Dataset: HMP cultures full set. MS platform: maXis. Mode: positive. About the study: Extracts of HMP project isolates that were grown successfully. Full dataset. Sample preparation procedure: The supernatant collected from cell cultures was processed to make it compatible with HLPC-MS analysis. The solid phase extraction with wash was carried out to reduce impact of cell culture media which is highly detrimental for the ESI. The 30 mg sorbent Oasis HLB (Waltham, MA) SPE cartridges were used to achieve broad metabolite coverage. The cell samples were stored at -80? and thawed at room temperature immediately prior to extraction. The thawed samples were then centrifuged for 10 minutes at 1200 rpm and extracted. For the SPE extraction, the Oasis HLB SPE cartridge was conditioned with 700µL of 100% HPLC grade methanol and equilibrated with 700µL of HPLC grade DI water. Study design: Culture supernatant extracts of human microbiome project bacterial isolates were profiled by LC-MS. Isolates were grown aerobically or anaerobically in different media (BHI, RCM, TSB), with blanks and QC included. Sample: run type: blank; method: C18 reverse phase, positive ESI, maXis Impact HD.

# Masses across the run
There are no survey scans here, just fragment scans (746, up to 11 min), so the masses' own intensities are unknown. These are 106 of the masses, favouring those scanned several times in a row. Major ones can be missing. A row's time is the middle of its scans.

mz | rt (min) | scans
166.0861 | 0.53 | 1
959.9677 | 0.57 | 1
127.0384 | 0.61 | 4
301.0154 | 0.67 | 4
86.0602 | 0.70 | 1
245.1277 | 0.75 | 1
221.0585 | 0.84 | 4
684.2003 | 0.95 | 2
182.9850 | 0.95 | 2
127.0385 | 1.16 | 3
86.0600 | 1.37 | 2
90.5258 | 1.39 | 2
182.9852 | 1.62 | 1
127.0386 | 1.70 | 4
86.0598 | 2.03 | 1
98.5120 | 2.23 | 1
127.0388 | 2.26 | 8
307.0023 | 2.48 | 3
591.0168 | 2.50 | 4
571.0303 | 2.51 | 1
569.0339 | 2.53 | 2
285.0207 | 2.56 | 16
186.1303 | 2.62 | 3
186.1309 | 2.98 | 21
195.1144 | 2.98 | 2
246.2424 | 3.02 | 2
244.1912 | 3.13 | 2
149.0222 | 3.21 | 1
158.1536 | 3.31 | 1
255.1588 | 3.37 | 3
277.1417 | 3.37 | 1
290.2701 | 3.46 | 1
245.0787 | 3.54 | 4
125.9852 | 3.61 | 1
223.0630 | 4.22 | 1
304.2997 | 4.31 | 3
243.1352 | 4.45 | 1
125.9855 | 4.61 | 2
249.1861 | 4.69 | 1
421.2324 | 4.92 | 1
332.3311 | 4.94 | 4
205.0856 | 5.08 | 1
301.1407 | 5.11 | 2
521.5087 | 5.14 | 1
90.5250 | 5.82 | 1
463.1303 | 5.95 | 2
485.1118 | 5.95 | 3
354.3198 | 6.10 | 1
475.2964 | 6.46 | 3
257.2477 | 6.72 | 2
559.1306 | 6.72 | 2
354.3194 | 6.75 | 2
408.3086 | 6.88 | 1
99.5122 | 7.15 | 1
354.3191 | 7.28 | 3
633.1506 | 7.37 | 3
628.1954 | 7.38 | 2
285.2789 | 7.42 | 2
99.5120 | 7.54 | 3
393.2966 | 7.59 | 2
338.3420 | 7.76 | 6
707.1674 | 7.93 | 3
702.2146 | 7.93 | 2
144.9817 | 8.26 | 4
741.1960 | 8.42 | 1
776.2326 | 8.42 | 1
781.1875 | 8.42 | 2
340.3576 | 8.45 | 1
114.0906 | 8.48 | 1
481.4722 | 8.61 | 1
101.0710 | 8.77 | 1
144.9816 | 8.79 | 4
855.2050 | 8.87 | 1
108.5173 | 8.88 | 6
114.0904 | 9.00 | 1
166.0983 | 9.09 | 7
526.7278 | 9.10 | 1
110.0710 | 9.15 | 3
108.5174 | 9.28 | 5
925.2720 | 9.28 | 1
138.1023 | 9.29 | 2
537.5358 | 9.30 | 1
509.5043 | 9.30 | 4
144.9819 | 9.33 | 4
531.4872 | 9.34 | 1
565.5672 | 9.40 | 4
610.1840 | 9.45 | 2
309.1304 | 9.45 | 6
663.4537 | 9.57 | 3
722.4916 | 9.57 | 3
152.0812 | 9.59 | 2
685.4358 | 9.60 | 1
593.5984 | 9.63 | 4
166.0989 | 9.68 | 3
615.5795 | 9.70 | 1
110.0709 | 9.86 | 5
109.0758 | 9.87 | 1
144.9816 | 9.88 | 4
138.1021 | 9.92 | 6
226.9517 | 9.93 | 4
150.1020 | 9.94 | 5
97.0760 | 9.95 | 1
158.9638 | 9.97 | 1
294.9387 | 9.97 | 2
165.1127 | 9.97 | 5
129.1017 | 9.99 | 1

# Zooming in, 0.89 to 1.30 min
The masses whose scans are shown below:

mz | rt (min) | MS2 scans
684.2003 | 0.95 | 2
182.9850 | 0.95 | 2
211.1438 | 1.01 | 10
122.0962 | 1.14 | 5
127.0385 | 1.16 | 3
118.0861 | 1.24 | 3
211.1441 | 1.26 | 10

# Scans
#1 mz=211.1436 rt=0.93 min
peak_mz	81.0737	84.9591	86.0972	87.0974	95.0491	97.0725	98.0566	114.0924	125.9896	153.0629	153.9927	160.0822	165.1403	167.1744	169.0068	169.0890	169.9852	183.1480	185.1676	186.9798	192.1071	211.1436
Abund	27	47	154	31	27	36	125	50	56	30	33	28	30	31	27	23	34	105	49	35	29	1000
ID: Tentatively Cyclo(proline-leucine), CC(C)CC1NC(=O)C2CCCN2C1=O or a related isomer (C11H18N2O2, [M+H]+).

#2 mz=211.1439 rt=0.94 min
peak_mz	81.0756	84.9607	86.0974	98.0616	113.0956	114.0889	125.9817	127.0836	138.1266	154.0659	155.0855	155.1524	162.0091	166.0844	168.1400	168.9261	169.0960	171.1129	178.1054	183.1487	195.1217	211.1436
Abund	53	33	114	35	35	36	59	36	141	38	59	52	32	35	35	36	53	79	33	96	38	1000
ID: Tentatively Cyclo(proline-leucine), CC(C)CC1NC(=O)C2CCCN2C1=O or a related isomer (C11H18N2O2, [M+H]+).

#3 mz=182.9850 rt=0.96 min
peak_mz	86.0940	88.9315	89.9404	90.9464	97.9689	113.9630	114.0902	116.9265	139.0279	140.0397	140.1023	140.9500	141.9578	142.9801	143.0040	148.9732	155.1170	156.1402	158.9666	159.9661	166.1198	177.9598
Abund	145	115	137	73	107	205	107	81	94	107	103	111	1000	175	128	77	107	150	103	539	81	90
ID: Likely inorganic or metal-containing ion. This scan alone may not settle the call. Confidence 0.75.

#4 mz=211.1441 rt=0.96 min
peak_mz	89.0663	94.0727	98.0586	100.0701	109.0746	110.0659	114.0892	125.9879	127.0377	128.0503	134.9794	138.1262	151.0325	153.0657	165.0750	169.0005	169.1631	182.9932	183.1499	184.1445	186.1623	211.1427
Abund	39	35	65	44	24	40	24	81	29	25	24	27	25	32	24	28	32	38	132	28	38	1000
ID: Tentatively Cyclo(proline-leucine), CC(C)CC1NC(=O)C2CCCN2C1=O or a related isomer (C11H18N2O2, [M+H]+).

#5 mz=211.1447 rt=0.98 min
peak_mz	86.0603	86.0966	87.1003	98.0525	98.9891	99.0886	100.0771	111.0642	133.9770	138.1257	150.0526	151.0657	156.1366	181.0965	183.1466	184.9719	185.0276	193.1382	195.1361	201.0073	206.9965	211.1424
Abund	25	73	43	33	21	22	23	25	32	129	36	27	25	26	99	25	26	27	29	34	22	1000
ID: The ion is C11H19N2O2+.

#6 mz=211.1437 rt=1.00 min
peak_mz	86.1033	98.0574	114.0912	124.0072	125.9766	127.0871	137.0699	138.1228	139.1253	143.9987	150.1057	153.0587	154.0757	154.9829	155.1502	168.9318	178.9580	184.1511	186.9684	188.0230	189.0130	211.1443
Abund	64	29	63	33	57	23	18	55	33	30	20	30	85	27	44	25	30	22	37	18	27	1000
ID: The ion is C11H19N2O2+.

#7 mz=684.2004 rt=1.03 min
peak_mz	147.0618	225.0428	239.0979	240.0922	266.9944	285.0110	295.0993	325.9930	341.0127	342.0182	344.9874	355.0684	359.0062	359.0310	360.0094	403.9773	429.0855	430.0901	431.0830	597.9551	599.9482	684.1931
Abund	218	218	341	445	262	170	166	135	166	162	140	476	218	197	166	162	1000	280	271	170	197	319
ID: No confident formula. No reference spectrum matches.

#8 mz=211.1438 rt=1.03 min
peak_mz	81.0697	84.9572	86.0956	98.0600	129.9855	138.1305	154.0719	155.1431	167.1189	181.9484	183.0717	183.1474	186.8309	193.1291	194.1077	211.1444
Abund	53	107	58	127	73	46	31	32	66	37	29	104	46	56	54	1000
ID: Tentatively Cyclo(proline-leucine), CC(C)CC1NC(=O)C2CCCN2C1=O or a related isomer (C11H18N2O2, [M+H]+).

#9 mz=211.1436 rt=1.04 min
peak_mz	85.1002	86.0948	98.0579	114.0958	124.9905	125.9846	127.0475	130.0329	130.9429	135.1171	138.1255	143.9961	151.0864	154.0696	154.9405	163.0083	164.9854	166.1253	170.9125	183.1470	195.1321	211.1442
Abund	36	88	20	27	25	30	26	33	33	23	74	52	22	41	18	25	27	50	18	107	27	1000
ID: The ion is C11H19N2O2+.

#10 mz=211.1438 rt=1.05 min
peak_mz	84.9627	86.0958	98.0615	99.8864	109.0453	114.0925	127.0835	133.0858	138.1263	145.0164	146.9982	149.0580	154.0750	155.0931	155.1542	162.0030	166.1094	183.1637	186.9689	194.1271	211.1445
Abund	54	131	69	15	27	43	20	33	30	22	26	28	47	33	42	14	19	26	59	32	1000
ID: Tentatively Cyclo(proline-leucine), CC(C)CC1NC(=O)C2CCCN2C1=O or a related isomer (C11H18N2O2, [M+H]+).

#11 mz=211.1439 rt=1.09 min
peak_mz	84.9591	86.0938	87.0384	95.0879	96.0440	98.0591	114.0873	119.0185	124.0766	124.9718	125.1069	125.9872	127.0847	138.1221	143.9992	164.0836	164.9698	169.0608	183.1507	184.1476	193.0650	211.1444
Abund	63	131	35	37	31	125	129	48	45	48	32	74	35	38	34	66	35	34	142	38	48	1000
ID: The ion is C11H19N2O2+.

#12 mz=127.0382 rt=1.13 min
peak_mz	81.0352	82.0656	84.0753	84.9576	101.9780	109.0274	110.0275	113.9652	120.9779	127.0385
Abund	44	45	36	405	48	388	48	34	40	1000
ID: Ion formula probably C6H7O3+. This scan alone may not settle the call.

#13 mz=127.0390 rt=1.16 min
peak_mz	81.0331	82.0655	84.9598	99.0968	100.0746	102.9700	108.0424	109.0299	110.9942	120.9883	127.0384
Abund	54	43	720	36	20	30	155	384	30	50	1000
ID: The ion is C6H7O3+.

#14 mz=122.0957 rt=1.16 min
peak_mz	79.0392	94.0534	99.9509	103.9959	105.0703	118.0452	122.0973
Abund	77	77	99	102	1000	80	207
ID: Ion formula probably C8H12N+. Confidence 0.82.
Fragment ions:
- 105.0703 C8H9+ loss of NH3
- 122.0973 C8H12N+ (precursor)

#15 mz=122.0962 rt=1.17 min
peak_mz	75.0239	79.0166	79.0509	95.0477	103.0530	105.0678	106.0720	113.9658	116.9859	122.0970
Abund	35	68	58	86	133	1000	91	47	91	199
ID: The ion is C8H12N+. This scan alone may not settle the call.

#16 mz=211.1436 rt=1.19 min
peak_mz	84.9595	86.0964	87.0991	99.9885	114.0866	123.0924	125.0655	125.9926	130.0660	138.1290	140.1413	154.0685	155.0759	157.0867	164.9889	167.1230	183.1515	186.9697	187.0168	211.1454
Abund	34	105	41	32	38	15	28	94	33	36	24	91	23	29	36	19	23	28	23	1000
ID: Fragments with one fitting formula: 123.0924 C7H11N2+, 86.0964 C5H12N+. No confident formula. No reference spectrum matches.

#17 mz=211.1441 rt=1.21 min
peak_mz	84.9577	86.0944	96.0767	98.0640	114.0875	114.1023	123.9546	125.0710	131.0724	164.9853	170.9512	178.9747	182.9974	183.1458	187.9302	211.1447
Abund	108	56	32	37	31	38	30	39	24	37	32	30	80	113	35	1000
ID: C11H19N2O2+; most likely C11H18N2O2 as [M+H]+. No structure assigned.

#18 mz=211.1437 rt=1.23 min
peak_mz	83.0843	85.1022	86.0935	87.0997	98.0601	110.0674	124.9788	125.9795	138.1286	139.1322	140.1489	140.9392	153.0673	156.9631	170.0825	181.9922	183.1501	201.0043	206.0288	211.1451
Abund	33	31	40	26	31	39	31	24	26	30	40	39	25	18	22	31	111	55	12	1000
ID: Ion formula probably C11H19N2O2+.

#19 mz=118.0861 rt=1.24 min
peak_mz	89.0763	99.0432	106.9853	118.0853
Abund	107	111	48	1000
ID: Ion formula probably C5H12NO2+.

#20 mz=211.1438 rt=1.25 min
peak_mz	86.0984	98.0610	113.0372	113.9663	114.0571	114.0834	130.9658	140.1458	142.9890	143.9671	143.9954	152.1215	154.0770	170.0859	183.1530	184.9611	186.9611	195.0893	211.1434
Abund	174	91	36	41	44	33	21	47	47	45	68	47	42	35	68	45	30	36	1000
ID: C11H19N2O2+; most likely C11H18N2O2 as [M+H]+. No structure assigned.

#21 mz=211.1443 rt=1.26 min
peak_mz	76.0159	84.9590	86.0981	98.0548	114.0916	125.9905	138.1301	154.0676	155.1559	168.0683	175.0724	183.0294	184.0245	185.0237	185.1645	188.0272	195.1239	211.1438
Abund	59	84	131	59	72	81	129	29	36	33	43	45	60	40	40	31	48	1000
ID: Ion formula probably C11H19N2O2+.

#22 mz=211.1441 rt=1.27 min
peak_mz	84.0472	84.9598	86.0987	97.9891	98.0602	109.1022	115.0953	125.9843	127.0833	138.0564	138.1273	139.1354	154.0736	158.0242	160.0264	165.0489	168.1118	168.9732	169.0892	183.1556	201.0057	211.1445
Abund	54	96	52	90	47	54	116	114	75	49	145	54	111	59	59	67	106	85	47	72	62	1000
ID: Ion formula probably C11H19N2O2+.

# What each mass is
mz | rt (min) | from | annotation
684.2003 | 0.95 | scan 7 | unassigned
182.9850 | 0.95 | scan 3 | probably an inorganic or metal-containing ion
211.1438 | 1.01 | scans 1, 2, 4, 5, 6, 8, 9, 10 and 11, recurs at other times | tentatively Cyclo(proline-leucine) or an isomer, C11H18N2O2 [M+H]+ (perhaps background, or a peak's tail)
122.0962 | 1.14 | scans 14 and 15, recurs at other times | tentatively C8H12N+ (perhaps background, or a peak's tail)
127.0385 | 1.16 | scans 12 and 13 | tentatively C6H7O3+
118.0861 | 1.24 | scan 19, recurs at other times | tentatively C5H12NO2+ (perhaps background, or a peak's tail)
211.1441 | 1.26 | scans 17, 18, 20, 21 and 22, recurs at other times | probably C11H18N2O2 [M+H]+ (perhaps background, or a peak's tail)